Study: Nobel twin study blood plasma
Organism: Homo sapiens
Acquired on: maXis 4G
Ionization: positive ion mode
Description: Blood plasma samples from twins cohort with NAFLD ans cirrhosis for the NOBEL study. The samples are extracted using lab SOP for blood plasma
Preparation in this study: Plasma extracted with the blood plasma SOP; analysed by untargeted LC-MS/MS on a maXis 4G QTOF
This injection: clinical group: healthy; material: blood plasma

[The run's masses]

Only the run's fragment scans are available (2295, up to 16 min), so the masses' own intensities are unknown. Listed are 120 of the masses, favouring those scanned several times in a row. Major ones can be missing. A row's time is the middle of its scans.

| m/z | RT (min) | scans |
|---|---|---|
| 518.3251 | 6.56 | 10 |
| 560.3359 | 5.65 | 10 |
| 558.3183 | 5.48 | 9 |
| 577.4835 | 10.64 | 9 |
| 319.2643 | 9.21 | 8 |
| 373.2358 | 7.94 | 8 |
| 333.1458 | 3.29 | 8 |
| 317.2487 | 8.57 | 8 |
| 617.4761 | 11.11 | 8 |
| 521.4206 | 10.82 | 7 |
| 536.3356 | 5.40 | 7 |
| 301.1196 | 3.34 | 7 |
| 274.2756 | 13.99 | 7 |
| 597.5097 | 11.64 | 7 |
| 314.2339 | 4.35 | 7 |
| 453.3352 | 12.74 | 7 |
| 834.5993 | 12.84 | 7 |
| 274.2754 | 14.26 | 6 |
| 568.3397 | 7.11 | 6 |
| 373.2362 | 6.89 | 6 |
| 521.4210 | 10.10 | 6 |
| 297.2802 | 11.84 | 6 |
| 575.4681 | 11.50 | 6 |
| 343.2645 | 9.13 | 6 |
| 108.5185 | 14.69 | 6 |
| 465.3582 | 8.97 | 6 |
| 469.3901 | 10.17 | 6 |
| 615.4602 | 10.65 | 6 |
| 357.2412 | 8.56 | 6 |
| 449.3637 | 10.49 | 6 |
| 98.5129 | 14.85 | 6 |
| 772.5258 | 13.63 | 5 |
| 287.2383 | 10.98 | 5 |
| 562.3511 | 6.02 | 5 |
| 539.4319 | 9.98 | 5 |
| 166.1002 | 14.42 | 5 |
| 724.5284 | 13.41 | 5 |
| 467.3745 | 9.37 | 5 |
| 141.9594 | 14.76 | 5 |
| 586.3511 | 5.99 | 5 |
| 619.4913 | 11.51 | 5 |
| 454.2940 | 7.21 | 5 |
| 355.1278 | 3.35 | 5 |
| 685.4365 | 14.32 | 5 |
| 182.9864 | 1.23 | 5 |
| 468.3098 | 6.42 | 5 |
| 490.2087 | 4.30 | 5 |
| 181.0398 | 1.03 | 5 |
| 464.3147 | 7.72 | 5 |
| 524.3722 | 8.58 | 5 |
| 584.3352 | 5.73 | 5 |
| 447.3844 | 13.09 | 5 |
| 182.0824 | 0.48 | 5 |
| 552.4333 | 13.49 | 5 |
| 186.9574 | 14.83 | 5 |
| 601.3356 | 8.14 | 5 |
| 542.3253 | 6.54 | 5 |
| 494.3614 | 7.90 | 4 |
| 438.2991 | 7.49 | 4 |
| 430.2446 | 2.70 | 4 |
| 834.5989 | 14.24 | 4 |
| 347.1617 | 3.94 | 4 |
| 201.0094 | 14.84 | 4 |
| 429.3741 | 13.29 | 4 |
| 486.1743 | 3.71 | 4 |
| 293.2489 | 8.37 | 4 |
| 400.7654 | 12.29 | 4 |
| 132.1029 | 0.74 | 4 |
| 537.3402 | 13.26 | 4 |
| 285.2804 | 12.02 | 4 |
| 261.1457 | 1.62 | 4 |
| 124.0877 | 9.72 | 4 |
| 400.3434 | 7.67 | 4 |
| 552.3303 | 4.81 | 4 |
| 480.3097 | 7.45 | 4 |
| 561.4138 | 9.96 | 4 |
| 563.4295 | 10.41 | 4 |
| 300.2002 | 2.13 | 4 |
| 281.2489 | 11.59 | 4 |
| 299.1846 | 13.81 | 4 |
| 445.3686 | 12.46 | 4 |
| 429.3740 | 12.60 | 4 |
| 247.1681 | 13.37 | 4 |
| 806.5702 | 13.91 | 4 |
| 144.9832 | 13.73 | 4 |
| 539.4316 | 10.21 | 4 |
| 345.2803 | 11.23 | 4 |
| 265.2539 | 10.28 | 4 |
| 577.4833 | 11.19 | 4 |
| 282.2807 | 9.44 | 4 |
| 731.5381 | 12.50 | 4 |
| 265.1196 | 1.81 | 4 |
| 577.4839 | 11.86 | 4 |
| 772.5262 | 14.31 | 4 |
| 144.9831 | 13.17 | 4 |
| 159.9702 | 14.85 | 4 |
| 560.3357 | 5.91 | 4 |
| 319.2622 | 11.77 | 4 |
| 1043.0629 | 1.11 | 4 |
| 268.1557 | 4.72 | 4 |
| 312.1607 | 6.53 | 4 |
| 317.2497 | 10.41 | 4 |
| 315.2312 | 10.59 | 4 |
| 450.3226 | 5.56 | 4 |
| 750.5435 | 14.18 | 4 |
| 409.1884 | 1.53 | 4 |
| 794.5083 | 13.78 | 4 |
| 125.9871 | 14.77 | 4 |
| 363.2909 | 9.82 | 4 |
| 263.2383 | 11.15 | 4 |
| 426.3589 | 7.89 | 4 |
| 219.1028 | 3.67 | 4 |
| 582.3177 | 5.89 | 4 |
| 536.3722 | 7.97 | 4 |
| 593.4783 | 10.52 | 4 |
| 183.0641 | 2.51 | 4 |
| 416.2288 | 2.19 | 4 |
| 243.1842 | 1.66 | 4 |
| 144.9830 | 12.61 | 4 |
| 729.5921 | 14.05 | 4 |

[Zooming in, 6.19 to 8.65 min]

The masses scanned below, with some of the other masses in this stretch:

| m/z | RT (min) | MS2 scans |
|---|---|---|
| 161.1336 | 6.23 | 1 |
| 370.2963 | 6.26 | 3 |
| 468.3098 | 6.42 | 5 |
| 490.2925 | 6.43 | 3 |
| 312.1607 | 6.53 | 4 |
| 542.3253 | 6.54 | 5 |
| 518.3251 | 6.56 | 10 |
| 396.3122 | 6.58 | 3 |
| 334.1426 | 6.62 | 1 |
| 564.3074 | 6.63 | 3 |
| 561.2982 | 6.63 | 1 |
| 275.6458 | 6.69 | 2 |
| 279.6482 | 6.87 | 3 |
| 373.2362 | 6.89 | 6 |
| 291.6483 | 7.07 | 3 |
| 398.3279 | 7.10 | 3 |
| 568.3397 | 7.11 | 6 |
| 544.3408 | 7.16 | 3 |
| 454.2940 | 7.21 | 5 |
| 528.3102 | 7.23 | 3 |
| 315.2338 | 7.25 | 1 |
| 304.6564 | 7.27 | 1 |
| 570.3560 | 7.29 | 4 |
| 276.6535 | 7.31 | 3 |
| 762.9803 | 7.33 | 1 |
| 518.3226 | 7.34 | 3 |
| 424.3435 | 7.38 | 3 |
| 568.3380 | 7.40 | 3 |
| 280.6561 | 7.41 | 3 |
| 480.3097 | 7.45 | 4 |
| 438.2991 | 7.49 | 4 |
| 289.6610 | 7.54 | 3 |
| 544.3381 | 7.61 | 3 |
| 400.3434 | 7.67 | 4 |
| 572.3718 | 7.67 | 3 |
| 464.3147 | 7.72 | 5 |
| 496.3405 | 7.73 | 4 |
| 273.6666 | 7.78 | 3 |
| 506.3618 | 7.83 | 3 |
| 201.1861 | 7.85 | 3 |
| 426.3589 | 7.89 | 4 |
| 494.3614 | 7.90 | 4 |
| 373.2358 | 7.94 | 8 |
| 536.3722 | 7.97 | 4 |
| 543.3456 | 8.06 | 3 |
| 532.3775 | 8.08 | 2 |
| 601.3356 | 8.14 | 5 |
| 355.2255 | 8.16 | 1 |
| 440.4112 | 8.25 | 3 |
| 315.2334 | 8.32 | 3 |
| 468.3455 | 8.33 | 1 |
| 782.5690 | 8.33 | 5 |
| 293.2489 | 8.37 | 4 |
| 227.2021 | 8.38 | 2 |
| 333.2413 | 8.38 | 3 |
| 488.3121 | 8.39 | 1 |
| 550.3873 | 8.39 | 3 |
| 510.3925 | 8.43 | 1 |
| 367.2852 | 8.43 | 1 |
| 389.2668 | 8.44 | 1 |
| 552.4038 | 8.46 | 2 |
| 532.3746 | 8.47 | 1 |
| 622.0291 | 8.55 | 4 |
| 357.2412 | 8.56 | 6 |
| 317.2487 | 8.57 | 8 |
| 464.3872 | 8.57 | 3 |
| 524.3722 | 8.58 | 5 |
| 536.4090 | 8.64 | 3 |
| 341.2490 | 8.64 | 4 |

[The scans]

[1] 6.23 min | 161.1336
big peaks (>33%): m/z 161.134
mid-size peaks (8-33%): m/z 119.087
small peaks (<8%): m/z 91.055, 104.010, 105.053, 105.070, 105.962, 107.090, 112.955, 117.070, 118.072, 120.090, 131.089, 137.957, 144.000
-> Best ion formula, uncertain: C12H17+. A better scan would help confirm this. (p = 0.85).
Peak assignments:
- 91.055 = C7H7+ loss of C5H10
- 105.070 = C8H9+ loss of C4H8
- 117.070 = C9H9+ loss of C3H8
- 119.087 = C9H11+ loss of C3H6
- 161.134 = C12H17+ (precursor)

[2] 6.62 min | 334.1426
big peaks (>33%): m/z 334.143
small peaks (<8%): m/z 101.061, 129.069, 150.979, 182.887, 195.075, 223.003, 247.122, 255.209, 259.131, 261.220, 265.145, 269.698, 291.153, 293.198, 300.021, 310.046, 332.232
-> Composition C19H21NNaO3+; not identified further. This ion alone may not settle the call.

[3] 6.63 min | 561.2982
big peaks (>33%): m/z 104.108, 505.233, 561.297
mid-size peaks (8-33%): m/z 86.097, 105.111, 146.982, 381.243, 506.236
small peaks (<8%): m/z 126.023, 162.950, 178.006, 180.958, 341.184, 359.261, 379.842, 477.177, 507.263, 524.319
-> Small ions: 104.108 C5H14NO+, 86.097 C5H12N+. Possible markers: 104.108 (choline). Formula: undetermined. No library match.

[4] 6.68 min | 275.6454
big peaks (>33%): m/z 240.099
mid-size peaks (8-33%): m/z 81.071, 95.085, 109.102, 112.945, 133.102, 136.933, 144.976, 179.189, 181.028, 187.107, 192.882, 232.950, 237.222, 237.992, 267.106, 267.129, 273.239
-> Formula: undetermined. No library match.

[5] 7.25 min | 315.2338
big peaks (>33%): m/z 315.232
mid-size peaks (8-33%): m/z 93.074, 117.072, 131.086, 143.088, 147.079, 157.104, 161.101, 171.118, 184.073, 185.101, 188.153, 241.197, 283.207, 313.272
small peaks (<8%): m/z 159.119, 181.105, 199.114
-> Best ion formula, uncertain: C21H31O2+.

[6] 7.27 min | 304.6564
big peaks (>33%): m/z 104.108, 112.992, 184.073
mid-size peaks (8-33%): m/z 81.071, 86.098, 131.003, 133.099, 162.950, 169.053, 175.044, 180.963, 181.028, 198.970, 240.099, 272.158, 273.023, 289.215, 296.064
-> Small ions: 104.108 C5H14NO+, 86.098 C5H12N+, 81.071 C6H9+. Possible markers: 104.108 (choline). Formula: undetermined. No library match.

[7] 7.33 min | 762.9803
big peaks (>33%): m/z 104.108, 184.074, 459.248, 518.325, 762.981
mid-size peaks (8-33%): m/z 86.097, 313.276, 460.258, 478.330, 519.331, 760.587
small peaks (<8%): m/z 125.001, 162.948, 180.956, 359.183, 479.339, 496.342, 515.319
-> Small ions: 104.108 C5H14NO+, 86.097 C5H12N+. Possible markers: 104.108 (choline). Formula: undetermined. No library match.

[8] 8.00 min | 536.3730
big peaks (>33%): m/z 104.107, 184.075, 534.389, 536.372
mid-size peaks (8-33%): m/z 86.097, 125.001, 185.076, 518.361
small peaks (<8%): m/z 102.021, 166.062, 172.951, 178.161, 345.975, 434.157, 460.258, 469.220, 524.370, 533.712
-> Lipid: LPC 19:1 (C27H54NO7P, [M+H]+).
Peak assignments:
- 86.097 = C5H12N+
- 104.107 = C5H14NO+
- 125.001 = C2H6O4P+
- 178.161 = C12H20N+
- 184.075 = C5H15NO4P+
- 518.361 = C27H53NO6P+ loss of H2O
- 536.372 = C27H55NO7P+ (precursor)

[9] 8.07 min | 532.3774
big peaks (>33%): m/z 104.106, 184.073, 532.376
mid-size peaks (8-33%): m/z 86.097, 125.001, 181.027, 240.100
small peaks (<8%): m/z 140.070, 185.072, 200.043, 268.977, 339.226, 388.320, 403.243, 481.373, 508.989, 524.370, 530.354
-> Ion C28H55NO6P+, likely [M+H]+ of C28H54NO6P; structure open. (p = 0.77). Class: Glycerophospholipids.
Peak assignments:
- 86.097 = C5H12N+
- 125.001 = C2H6O4P+
- 181.027 = C5H10O5P+
- 184.073 = C5H15NO4P+
- 240.100 = C8H19NO5P+
- 532.376 = C28H55NO6P+ (precursor)

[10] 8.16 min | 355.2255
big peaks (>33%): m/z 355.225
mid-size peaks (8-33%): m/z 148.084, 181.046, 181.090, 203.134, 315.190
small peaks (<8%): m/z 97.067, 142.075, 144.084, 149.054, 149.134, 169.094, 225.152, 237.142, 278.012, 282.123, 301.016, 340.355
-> Best ion formula, uncertain: C21H32NaO3+. A better scan would help confirm this.

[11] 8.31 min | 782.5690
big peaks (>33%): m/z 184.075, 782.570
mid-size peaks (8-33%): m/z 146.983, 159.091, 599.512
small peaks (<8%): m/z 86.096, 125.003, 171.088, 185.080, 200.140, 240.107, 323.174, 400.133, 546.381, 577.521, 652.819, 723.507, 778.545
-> Composition C42H82NNaO8P+; not identified further. (p = 0.97). Class: Glycerophospholipids.
Peak assignments:
- 86.096 = C5H12N+
- 146.983 = C2H5NaO4P+
- 782.570 = C42H82NNaO8P+ (precursor)

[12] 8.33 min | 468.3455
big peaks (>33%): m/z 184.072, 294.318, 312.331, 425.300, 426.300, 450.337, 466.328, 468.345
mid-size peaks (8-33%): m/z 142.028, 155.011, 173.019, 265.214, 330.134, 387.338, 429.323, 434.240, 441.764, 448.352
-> Composition C23H51NO6P+; not identified further. A better scan would help confirm this.

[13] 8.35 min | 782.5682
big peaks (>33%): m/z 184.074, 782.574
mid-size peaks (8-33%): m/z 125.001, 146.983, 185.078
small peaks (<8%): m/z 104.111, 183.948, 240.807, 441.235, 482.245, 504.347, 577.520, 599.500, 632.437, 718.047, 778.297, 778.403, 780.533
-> Best ion formula, uncertain: C44H81NO8P+. (p = 0.68). Class: Glycerophospholipids.
Peak assignments:
- 125.001 = C2H6O4P+
- 184.074 = C5H15NO4P+
- 504.347 = C26H51NO6P+
- 577.520 = C37H69O4+
- 782.574 = C44H81NO8P+ (precursor)

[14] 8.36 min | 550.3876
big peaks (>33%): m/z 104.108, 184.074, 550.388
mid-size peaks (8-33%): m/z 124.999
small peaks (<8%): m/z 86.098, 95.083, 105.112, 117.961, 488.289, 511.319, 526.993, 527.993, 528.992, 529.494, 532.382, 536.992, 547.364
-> LPC 20:1, C28H56NO7P, [M+H]+; lysophosphatidylcholine by its class-specific fragments.
Peak assignments:
- 104.108 = C5H14NO+
- 124.999 = C2H6O4P+
- 184.074 = C5H15NO4P+
- 532.382 = C28H55NO6P+ loss of H2O
- 550.388 = C28H57NO7P+ (precursor)

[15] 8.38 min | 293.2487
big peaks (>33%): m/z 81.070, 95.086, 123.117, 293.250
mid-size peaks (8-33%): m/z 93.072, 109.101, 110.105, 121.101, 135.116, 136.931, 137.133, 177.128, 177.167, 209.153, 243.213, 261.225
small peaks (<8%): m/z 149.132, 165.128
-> Tentatively the lipid FA 18:3 methyl ester (C19H32O2, [M+H]+). (p = 0.51).
Peak assignments:
- 81.070 = C6H9+
- 93.072 = C7H9+
- 95.086 = C7H11+
- 109.101 = C8H13+
- 121.101 = C9H13+
- 123.117 = C9H15+
- 137.133 = C10H17+
- 149.132 = C11H17+
- 165.128 = C11H17O+
- 177.128 = C12H17O+
- 243.213 = C18H27+
- 261.225 = C18H29O+ loss of CH4O
- 293.250 = C19H33O2+ (precursor)

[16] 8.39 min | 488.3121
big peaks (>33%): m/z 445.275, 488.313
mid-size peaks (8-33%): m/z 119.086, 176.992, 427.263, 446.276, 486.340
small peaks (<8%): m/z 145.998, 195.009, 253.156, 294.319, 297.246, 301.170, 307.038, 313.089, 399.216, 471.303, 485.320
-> Tentatively the lipid LPE O-18:1 (C23H48NO6P, [M+Na]+). (p = 0.58).
Peak assignments:
- 119.086 = C9H11+
- 145.998 = C2H6NNaO3P+
- 176.992 = C3H7NaO5P+
- 294.319 = C20H40N+
- 297.246 = C18H33O3+
- 427.263 = C21H41NaO5P+ loss of C2H7NO
- 445.275 = C21H43NaO6P+ loss of C2H5N
- 488.313 = C23H48NNaO6P+ (precursor)

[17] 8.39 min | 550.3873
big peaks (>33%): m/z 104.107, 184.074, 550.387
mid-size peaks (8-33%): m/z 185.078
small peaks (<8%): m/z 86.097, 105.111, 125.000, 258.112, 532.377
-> Lipid: LPC 20:1 (C28H56NO7P, [M+H]+).
Peak assignments:
- 86.097 = C5H12N+
- 104.107 = C5H14NO+
- 125.000 = C2H6O4P+
- 184.074 = C5H15NO4P+
- 532.377 = C28H55NO6P+ loss of H2O
- 550.387 = C28H57NO7P+ (precursor)

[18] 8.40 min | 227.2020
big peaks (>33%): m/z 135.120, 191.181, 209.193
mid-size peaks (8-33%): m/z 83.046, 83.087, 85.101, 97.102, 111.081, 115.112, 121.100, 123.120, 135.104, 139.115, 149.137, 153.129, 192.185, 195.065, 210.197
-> Composition C14H27O2+; not identified further. A better scan would help confirm this.

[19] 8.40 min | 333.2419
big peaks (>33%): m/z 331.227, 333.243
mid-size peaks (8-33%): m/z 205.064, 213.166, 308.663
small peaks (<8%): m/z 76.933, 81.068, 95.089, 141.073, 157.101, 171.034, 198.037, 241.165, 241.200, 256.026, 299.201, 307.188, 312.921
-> Best ion formula, uncertain: C21H33O3+. This ion alone may not settle the call.

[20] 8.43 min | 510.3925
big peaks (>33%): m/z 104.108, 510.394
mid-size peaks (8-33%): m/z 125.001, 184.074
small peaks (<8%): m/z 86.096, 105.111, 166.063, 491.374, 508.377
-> Tentative: LPC O-18:0 (C26H56NO6P, [M+H]+). Belongs to ether lysophosphatidylcholine.
Peak assignments:
- 104.108 = C5H14NO+
- 125.001 = C2H6O4P+
- 184.074 = C5H15NO4P+
- 510.394 = C26H57NO6P+ (precursor)

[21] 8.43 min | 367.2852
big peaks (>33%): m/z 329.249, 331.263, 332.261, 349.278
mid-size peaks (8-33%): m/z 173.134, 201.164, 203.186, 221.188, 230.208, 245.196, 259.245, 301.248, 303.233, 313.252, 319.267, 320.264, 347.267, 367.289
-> Composition C22H39O4+; not identified further.

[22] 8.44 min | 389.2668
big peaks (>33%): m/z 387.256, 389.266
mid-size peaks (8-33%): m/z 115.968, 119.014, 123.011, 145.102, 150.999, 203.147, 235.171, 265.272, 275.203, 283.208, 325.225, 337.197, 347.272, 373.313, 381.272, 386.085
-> Composition C22H38NaO4+; not identified further. This ion alone may not settle the call.

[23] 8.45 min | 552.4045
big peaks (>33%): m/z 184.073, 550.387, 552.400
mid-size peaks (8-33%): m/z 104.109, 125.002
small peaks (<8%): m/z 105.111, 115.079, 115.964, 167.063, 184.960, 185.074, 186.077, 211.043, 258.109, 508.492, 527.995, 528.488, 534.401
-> LPC 20:0, C28H58NO7P, [M+H]+; lysophosphatidylcholine by its class-specific fragments.
Peak assignments:
- 104.109 = C5H14NO+
- 125.002 = C2H6O4P+
- 184.073 = C5H15NO4P+
- 552.400 = C28H59NO7P+ (precursor)

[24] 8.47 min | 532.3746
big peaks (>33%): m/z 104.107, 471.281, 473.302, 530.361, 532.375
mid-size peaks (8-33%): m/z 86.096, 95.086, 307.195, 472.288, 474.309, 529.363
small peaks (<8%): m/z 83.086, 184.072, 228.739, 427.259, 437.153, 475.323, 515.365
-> Elutes with scan 20, and together they fit one molecule, C26H56NO6P, as [M+H]+ there and [M+Na]+ here. That would make the ion C26H56NNaO6P+.

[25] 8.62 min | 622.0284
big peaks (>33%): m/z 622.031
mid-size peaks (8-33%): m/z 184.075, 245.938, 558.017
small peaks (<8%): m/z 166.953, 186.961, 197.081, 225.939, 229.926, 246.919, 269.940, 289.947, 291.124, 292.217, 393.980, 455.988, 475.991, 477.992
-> Mass differences fit CH2O2 + H2O to 558.017. Formula: undetermined. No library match.

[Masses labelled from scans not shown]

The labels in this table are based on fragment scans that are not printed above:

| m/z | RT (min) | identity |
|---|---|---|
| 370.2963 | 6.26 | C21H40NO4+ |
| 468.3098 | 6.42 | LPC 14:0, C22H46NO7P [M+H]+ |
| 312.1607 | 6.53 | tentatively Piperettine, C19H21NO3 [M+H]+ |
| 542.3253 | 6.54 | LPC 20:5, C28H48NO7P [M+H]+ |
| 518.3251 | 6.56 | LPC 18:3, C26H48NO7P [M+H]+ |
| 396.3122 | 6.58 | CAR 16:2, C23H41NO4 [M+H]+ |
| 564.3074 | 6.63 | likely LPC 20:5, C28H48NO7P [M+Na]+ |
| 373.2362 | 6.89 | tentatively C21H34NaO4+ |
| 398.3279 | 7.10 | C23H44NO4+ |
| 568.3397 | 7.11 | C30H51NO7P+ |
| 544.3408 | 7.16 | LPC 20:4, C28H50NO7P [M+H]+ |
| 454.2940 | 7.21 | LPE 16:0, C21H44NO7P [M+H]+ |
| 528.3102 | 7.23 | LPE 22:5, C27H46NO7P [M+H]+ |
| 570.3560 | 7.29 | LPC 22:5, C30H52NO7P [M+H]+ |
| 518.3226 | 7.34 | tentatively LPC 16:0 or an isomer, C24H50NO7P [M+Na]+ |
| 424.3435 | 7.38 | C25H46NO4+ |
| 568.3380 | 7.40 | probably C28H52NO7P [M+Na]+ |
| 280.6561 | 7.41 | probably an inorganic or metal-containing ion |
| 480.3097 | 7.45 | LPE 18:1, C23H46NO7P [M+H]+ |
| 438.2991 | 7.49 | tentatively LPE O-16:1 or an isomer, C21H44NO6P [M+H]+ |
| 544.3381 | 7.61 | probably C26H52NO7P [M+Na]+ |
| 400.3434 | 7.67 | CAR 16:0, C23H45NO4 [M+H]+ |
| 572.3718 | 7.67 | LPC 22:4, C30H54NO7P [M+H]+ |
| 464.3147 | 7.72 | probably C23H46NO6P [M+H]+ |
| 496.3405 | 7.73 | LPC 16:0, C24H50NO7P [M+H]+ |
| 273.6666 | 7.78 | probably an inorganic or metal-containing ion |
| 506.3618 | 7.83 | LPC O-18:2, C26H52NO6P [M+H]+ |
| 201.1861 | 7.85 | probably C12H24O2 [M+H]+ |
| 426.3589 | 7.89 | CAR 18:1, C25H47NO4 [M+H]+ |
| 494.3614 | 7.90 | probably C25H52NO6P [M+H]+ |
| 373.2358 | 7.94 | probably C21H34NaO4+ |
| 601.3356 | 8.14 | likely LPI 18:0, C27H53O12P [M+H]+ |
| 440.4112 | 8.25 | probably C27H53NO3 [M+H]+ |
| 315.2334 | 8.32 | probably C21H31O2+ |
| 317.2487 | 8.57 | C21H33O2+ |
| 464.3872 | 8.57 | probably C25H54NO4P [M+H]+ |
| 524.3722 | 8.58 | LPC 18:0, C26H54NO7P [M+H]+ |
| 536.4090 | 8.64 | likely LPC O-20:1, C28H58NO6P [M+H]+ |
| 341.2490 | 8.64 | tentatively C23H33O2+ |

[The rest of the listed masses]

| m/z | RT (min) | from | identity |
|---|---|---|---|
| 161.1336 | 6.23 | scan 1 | tentatively C12H17+ |
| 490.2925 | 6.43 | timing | probably [M+Na]+ of the molecule that gives 468.3098 (LPC 14:0) |
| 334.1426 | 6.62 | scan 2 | probably C19H21NNaO3+ |
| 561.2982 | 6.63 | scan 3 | not assigned |
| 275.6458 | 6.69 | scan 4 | not assigned |
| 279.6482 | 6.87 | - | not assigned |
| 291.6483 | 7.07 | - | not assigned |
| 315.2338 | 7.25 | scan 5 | tentatively C21H31O2+ |
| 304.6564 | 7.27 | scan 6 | not assigned |
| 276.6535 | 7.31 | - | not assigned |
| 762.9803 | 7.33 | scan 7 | not assigned |
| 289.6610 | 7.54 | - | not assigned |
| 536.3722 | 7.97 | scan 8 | LPC 19:1, C27H54NO7P [M+H]+ |
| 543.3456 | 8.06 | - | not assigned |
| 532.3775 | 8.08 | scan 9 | probably C28H54NO6P [M+H]+ |
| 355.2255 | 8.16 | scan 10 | tentatively C21H32NaO3+ |
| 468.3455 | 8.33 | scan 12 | probably C23H51NO6P+ |
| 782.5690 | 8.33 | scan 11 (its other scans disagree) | C42H82NNaO8P+ |
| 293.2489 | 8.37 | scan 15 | tentatively FA 18:3 methyl ester, C19H32O2 [M+H]+ |
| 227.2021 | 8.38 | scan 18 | probably C14H27O2+ |
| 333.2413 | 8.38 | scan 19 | tentatively C21H33O3+ |
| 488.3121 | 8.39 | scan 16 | tentatively LPE O-18:1, C23H48NO6P [M+Na]+ |
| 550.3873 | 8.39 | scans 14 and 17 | LPC 20:1, C28H56NO7P [M+H]+ |
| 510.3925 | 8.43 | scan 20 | tentatively LPC O-18:0 or an isomer, C26H56NO6P [M+H]+ |
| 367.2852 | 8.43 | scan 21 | probably C22H39O4+ |
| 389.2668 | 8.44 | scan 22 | probably C22H38NaO4+ |
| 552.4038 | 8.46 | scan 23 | LPC 20:0, C28H58NO7P [M+H]+ |
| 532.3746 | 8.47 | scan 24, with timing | probably [M+Na]+ of the molecule that gives 510.3925 (tentatively LPC O-18:0 or an isomer) |
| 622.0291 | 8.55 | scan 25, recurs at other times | not assigned (perhaps background, or a peak's tail) |
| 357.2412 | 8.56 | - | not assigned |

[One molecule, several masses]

- At 6.42 min, 2 masses probably come from one molecule, LPC 14:0 (C22H46NO7P): 468.3098 [M+H]+ and 490.2925 [M+Na]+.
- At 8.43 min, 2 masses probably come from one molecule, tentatively LPC O-18:0 or an isomer (C26H56NO6P): 510.3925 [M+H]+ and 532.3746 [M+Na]+.